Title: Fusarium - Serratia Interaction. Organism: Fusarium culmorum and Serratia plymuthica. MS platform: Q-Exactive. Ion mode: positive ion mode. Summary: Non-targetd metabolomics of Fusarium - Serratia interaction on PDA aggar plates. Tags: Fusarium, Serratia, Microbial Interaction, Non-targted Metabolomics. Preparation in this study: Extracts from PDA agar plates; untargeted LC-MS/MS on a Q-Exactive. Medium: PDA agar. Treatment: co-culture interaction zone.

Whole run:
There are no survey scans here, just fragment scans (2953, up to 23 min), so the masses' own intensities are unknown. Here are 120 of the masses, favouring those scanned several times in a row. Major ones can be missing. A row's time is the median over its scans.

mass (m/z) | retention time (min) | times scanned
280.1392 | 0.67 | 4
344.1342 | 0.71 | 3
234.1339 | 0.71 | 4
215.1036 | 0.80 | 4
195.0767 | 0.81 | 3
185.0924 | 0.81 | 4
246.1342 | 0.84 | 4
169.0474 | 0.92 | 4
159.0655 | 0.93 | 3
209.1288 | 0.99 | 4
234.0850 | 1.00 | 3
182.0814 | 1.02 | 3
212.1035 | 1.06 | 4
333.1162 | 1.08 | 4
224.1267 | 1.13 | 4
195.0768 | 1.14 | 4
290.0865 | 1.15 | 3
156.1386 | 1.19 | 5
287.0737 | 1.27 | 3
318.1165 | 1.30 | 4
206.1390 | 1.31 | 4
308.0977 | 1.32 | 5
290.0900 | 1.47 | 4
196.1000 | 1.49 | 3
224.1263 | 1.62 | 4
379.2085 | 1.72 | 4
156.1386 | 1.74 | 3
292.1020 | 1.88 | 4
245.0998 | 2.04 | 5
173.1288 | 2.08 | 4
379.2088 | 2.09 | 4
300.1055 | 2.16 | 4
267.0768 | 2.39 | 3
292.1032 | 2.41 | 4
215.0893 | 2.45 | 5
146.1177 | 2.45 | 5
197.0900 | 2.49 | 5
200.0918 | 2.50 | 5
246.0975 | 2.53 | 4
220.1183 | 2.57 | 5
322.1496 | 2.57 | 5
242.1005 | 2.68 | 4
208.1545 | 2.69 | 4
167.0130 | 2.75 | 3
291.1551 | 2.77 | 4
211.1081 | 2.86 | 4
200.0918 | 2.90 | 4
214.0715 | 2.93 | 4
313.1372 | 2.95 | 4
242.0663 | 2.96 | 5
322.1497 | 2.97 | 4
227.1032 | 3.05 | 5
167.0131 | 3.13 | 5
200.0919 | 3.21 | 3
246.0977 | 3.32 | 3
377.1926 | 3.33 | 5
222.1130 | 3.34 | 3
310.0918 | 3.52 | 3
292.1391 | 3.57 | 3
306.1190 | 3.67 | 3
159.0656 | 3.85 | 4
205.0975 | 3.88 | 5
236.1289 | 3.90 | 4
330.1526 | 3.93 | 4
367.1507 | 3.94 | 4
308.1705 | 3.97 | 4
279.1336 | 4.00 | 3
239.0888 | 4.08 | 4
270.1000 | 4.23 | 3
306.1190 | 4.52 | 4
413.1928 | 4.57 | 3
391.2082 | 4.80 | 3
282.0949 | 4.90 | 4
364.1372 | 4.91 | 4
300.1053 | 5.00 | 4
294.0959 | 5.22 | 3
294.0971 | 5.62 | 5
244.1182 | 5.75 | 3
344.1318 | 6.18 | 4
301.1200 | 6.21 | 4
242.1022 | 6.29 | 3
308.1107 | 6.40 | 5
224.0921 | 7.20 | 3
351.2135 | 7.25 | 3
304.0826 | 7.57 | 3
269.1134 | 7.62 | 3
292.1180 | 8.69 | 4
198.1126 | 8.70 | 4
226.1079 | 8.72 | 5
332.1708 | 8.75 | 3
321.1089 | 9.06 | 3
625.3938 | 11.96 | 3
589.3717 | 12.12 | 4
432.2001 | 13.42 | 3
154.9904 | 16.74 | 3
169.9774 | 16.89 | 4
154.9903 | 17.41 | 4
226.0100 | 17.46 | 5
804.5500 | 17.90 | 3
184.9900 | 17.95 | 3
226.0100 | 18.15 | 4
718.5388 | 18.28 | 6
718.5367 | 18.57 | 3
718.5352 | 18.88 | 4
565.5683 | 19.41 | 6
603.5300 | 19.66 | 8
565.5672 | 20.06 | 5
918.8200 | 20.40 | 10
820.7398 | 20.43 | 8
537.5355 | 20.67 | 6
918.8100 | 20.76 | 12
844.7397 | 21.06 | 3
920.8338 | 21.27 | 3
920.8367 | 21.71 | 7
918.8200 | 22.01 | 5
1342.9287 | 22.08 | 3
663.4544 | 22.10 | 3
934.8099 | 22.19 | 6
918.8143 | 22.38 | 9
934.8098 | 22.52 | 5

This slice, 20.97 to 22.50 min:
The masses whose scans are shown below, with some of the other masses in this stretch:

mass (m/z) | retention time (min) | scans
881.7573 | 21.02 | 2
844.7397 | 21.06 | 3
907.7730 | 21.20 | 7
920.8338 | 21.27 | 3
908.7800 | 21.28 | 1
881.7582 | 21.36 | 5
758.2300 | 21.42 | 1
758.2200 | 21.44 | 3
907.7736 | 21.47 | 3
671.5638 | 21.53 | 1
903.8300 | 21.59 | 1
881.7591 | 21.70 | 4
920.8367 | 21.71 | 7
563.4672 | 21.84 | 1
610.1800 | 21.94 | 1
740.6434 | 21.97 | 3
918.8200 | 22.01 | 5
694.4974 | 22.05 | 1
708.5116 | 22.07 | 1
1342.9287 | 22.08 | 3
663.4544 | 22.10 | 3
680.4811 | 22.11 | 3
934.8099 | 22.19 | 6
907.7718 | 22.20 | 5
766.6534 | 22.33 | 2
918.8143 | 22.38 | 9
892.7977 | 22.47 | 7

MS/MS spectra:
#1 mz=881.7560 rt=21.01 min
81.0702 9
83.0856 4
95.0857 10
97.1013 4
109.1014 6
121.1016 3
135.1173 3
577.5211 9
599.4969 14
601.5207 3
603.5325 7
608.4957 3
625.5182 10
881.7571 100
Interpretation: The ion is C55H102NaO6+. Likely class: Glycerolipids.
Assigned peaks:
- 81.0702 = C6H9+
- 83.0856 = C6H11+
- 95.0857 = C7H11+
- 97.1013 = C7H13+
- 109.1014 = C8H13+
- 121.1016 = C9H13+
- 135.1173 = C10H15+
- 577.5211 = C37H69O4+
- 625.5182 = C39H70NaO4+
- 881.7571 = C55H102NaO6+ (precursor)

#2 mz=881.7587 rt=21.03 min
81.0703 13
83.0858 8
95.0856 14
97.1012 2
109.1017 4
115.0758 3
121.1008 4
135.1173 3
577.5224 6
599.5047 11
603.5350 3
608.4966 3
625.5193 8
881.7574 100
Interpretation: Likely formula C55H102O6 ([M+Na]+, ion C55H102NaO6+). Likely class: Glycerolipids. A better scan would help confirm this.
Assigned peaks:
- 81.0703 = C6H9+
- 83.0858 = C6H11+
- 95.0856 = C7H11+
- 97.1012 = C7H13+
- 109.1017 = C8H13+
- 115.0758 = C6H11O2+
- 121.1008 = C9H13+
- 135.1173 = C10H15+
- 577.5224 = C37H69O4+
- 625.5193 = C39H70NaO4+
- 881.7574 = C55H102NaO6+ (precursor)

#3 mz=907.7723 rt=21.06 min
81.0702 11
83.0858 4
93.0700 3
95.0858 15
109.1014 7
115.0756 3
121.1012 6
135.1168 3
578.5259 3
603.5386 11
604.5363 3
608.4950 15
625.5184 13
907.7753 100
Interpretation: Tentative composition C57H104NaO6+. Likely class: Glycerolipids.
Assigned peaks:
- 81.0702 = C6H9+
- 83.0858 = C6H11+
- 93.0700 = C7H9+
- 95.0858 = C7H11+
- 109.1014 = C8H13+
- 115.0756 = C6H11O2+
- 121.1012 = C9H13+
- 135.1168 = C10H15+
- 603.5386 = C39H71O4+
- 907.7753 = C57H104NaO6+ (precursor)

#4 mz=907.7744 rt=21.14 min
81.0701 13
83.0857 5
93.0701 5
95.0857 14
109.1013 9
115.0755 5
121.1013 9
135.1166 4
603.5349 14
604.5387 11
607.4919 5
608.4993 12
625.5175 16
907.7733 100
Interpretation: Tentative composition C57H104NaO6+. Likely class: Glycerolipids.
Assigned peaks:
- 81.0701 = C6H9+
- 83.0857 = C6H11+
- 93.0701 = C7H9+
- 95.0857 = C7H11+
- 109.1013 = C8H13+
- 115.0755 = C6H11O2+
- 121.1013 = C9H13+
- 135.1166 = C10H15+
- 907.7733 = C57H104NaO6+ (precursor)

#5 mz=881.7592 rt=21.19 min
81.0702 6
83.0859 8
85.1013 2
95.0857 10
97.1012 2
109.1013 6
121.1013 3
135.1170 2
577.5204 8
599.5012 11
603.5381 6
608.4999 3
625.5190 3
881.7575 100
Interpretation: Likely formula C55H102O6 ([M+Na]+, ion C55H102NaO6+). Likely class: Glycerolipids. A better scan would help confirm this.
Assigned peaks:
- 81.0702 = C6H9+
- 83.0859 = C6H11+
- 85.1013 = C6H13+
- 95.0857 = C7H11+
- 97.1012 = C7H13+
- 109.1013 = C8H13+
- 121.1013 = C9H13+
- 135.1170 = C10H15+
- 603.5381 = C39H71O4+
- 625.5190 = C39H70NaO4+
- 881.7575 = C55H102NaO6+ (precursor)

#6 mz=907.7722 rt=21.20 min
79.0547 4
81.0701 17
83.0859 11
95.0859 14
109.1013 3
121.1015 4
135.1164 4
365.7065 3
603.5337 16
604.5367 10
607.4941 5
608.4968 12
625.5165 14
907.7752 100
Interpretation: Likely formula C57H104O6 ([M+Na]+, ion C57H104NaO6+). Likely class: Glycerolipids.
Assigned peaks:
- 79.0547 = C6H7+
- 81.0701 = C6H9+
- 83.0859 = C6H11+
- 95.0859 = C7H11+
- 109.1013 = C8H13+
- 121.1015 = C9H13+
- 135.1164 = C10H15+
- 907.7752 = C57H104NaO6+ (precursor)

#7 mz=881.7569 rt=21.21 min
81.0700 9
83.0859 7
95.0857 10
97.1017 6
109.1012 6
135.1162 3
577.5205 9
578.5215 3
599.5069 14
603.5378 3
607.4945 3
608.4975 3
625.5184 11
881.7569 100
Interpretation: Fragments with one fitting formula: 135.1162 C10H15+, 109.1012 C8H13+, 97.1017 C7H13+, 95.0857 C7H11+, 83.0859 C6H11+, 81.0700 C6H9+. No formula scored well. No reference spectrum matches.

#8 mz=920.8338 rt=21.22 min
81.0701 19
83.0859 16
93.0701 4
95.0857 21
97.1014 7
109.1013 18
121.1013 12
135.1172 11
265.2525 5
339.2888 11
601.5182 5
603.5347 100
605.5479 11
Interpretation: Likely formula C57H106O7 ([M+NH4]+, ion C57H110NO7+). A better scan would help confirm this.
Assigned peaks:
- 81.0701 = C6H9+
- 83.0859 = C6H11+
- 93.0701 = C7H9+
- 95.0857 = C7H11+
- 97.1014 = C7H13+
- 109.1013 = C8H13+
- 121.1013 = C9H13+
- 135.1172 = C10H15+
- 265.2525 = C18H33O+
- 339.2888 = C21H39O3+
- 603.5347 = C39H71O4+
- 605.5479 = C39H73O4+

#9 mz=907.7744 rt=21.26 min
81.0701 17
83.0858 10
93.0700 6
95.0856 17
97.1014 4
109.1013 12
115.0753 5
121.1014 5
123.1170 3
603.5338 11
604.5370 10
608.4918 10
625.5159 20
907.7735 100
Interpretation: Likely formula C57H104O6 ([M+Na]+, ion C57H104NaO6+). Likely class: Glycerolipids.
Assigned peaks:
- 81.0701 = C6H9+
- 83.0858 = C6H11+
- 93.0700 = C7H9+
- 95.0856 = C7H11+
- 97.1014 = C7H13+
- 109.1013 = C8H13+
- 115.0753 = C6H11O2+
- 121.1014 = C9H13+
- 123.1170 = C9H15+
- 625.5159 = C39H70NaO4+
- 907.7735 = C57H104NaO6+ (precursor)

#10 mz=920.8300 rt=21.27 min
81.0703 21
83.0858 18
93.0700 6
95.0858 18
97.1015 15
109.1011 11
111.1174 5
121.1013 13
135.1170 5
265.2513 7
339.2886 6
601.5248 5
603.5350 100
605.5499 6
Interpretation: Likely formula C57H106O7 ([M+NH4]+, ion C57H110NO7+).
Assigned peaks:
- 81.0703 = C6H9+
- 83.0858 = C6H11+
- 93.0700 = C7H9+
- 95.0858 = C7H11+
- 97.1015 = C7H13+
- 109.1011 = C8H13+
- 111.1174 = C8H15+
- 121.1013 = C9H13+
- 135.1170 = C10H15+
- 339.2886 = C21H39O3+
- 603.5350 = C39H71O4+
- 605.5499 = C39H73O4+

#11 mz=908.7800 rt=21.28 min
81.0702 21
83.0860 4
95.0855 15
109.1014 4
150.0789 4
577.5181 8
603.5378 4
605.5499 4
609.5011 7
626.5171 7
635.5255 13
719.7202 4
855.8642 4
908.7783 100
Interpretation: Tentative composition C57H104NaO6+.

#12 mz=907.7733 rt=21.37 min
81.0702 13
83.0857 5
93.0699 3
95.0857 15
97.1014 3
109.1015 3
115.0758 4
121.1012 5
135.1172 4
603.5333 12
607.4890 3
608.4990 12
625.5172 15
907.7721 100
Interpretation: Tentative composition C57H104NaO6+. Likely class: Glycerolipids.
Assigned peaks:
- 81.0702 = C6H9+
- 83.0857 = C6H11+
- 93.0699 = C7H9+
- 95.0857 = C7H11+
- 97.1014 = C7H13+
- 109.1015 = C8H13+
- 115.0758 = C6H11O2+
- 121.1012 = C9H13+
- 135.1172 = C10H15+
- 607.4890 = C35H68NaO6+
- 907.7721 = C57H104NaO6+ (precursor)

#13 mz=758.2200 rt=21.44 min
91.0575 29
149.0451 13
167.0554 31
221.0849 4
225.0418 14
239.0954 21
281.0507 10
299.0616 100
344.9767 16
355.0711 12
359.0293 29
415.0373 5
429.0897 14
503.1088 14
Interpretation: Reads as siloxane background ion.

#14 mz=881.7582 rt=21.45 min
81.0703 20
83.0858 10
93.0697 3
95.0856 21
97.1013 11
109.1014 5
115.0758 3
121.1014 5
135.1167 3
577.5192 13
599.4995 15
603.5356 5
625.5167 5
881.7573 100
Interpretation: Tentative composition C53H102NO8+. What was isolated is the M+1 isotope of that ion.

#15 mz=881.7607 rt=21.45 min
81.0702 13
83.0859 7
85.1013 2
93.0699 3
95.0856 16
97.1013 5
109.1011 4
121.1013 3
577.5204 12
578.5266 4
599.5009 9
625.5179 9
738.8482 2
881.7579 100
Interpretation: Tentative composition C53H102NO8+. What was isolated is the M+1 isotope of that ion.

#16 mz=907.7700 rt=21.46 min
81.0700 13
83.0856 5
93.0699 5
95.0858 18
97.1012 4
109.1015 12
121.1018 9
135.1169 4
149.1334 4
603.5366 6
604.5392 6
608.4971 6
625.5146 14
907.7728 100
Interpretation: Tentative composition C57H104NaO6+. Likely class: Glycerolipids.
Assigned peaks:
- 81.0700 = C6H9+
- 83.0856 = C6H11+
- 93.0699 = C7H9+
- 95.0858 = C7H11+
- 97.1012 = C7H13+
- 109.1015 = C8H13+
- 121.1018 = C9H13+
- 135.1169 = C10H15+
- 149.1334 = C11H17+
- 625.5146 = C39H70NaO4+
- 907.7728 = C57H104NaO6+ (precursor)

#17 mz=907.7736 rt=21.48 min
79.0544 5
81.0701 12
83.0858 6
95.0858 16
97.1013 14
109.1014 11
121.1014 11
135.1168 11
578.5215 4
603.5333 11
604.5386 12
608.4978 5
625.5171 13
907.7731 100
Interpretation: Tentative composition C57H104NaO6+.
Assigned peaks:
- 79.0544 = C6H7+
- 81.0701 = C6H9+
- 83.0858 = C6H11+
- 95.0858 = C7H11+
- 97.1013 = C7H13+
- 109.1014 = C8H13+
- 121.1014 = C9H13+
- 135.1168 = C10H15+
- 907.7731 = C57H104NaO6+ (precursor)

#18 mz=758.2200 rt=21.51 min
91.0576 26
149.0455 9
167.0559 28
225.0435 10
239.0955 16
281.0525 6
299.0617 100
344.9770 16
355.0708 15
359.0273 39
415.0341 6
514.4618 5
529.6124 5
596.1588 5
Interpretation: Reads as siloxane background ion.

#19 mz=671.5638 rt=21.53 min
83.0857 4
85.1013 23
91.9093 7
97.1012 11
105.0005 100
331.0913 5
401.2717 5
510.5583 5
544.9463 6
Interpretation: Tentative composition C40H79O5S+.
Assigned peaks:
- 83.0857 = C6H11+
- 85.1013 = C6H13+
- 97.1012 = C7H13+
- 105.0005 = C3H5O2S+
- 401.2717 = C22H41O4S+

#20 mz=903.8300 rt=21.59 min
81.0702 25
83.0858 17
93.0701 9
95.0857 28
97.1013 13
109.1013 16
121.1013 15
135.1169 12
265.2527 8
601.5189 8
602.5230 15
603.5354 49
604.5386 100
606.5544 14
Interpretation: Fragments with one fitting formula: 135.1169 C10H15+, 121.1013 C9H13+, 109.1013 C8H13+, 97.1013 C7H13+, 95.0857 C7H11+, 93.0701 C7H9+, 83.0858 C6H11+, 81.0702 C6H9+. No formula scored well. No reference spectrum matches.

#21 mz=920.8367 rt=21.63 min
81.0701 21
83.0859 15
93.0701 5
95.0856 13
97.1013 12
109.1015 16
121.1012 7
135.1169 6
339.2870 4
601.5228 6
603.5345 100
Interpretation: Fragments with one fitting formula: 135.1169 C10H15+, 121.1012 C9H13+, 109.1015 C8H13+, 97.1013 C7H13+, 95.0856 C7H11+, 93.0701 C7H9+, 83.0859 C6H11+, 81.0701 C6H9+. No formula scored well. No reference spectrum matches.

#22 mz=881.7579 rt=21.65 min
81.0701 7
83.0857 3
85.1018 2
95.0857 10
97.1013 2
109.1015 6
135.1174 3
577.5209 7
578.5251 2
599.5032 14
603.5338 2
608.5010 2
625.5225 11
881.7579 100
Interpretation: Likely formula C55H102O6 ([M+Na]+, ion C55H102NaO6+). Likely class: Glycerolipids. A better scan would help confirm this.
Assigned peaks:
- 81.0701 = C6H9+
- 83.0857 = C6H11+
- 85.1018 = C6H13+
- 95.0857 = C7H11+
- 97.1013 = C7H13+
- 109.1015 = C8H13+
- 135.1174 = C10H15+
- 577.5209 = C37H69O4+
- 881.7579 = C55H102NaO6+ (precursor)

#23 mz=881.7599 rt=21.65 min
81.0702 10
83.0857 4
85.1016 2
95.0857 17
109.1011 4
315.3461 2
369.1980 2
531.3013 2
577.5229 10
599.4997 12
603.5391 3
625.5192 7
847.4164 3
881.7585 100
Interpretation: Likely formula C55H102O6 ([M+Na]+, ion C55H102NaO6+). Likely class: Glycerolipids. A better scan would help confirm this.
Assigned peaks:
- 81.0702 = C6H9+
- 83.0857 = C6H11+
- 85.1016 = C6H13+
- 95.0857 = C7H11+
- 109.1011 = C8H13+
- 577.5229 = C37H69O4+
- 599.4997 = C37H68NaO4+
- 625.5192 = C39H70NaO4+
- 881.7585 = C55H102NaO6+ (precursor)

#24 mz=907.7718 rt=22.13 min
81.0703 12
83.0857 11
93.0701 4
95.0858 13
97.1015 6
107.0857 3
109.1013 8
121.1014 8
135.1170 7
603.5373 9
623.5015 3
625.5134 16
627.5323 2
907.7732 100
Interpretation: The ion is C57H104NaO6+. Likely class: Glycerolipids.
Assigned peaks:
- 81.0703 = C6H9+
- 83.0857 = C6H11+
- 93.0701 = C7H9+
- 95.0858 = C7H11+
- 97.1015 = C7H13+
- 107.0857 = C8H11+
- 109.1013 = C8H13+
- 121.1014 = C9H13+
- 135.1170 = C10H15+
- 603.5373 = C39H71O4+
- 623.5015 = C39H68NaO4+
- 907.7732 = C57H104NaO6+ (precursor)

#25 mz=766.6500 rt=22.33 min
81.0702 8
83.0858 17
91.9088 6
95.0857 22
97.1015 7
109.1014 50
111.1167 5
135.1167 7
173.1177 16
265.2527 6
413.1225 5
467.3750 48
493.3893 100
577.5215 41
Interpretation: Tentative composition C46H88NO7+.
Assigned peaks:
- 81.0702 = C6H9+
- 83.0858 = C6H11+
- 95.0857 = C7H11+
- 97.1015 = C7H13+
- 109.1014 = C8H13+
- 111.1167 = C8H15+
- 135.1167 = C10H15+
- 173.1177 = C9H17O3+
- 265.2527 = C18H33O+
- 467.3750 = C28H51O5+
- 493.3893 = C30H53O5+
- 577.5215 = C37H69O4+

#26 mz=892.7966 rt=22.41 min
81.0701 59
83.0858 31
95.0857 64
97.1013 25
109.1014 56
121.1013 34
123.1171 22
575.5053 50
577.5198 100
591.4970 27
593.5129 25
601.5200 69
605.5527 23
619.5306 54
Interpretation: Likely formula C55H102O7 ([M+NH4]+, ion C55H106NO7+). Likely class: Glycerolipids.
Assigned peaks:
- 81.0701 = C6H9+
- 83.0858 = C6H11+
- 95.0857 = C7H11+
- 97.1013 = C7H13+
- 109.1014 = C8H13+
- 121.1013 = C9H13+
- 123.1171 = C9H15+
- 575.5053 = C37H67O4+
- 577.5198 = C37H69O4+
- 591.4970 = C37H67O5+
- 593.5129 = C37H69O5+
- 605.5527 = C39H73O4+
- 619.5306 = C39H71O5+

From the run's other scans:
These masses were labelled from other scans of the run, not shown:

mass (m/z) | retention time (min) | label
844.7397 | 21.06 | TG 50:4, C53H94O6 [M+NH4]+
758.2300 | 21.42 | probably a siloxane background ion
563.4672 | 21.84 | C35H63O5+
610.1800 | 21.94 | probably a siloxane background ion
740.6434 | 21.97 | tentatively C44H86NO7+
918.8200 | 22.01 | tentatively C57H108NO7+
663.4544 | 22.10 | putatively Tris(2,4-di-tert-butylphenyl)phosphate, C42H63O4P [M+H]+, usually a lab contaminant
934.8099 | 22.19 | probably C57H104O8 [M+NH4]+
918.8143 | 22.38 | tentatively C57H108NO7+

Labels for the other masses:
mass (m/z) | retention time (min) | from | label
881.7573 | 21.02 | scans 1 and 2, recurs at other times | probably C55H102O6 [M+Na]+ (perhaps background, or a peak's tail)
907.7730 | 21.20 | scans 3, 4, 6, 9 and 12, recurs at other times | probably C57H104O6 [M+Na]+ (perhaps background, or a peak's tail)
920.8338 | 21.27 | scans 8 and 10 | probably C57H106O7 [M+NH4]+
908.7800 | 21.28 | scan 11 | perhaps an isotope peak of C57H104NaO6+
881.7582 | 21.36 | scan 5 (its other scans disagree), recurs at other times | probably C55H102O6 [M+Na]+ (perhaps background, or a peak's tail)
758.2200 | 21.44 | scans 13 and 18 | probably a siloxane background ion
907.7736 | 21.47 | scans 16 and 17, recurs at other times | tentatively C57H104NaO6+ (perhaps background, or a peak's tail)
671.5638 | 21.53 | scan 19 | tentatively C40H79O5S+
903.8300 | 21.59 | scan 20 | unknown
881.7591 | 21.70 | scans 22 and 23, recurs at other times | probably C55H102O6 [M+Na]+ (perhaps background, or a peak's tail)
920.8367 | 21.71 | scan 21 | unknown
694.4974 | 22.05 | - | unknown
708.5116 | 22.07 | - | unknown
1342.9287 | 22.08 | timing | probably [2M+NH4]+ of the molecule that gives 663.4544 (putatively Tris(2,4-di-tert-butylphenyl)phosphate), usually a lab contaminant
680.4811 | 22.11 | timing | probably [M+NH4]+ of the molecule that gives 663.4544 (putatively Tris(2,4-di-tert-butylphenyl)phosphate), usually a lab contaminant
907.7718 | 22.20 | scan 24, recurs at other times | C57H104NaO6+ (perhaps background, or a peak's tail)
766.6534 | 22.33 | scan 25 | tentatively C46H88NO7+
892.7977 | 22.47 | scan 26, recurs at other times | probably C55H102O7 [M+NH4]+ (perhaps background, or a peak's tail)

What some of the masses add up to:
- At 22.10 min, 3 masses probably come from one molecule, putatively Tris(2,4-di-tert-butylphenyl)phosphate (C42H63O4P), usually a lab contaminant: 663.4544 [M+H]+, 680.4811 [M+NH4]+ and 1342.9287 [2M+NH4]+.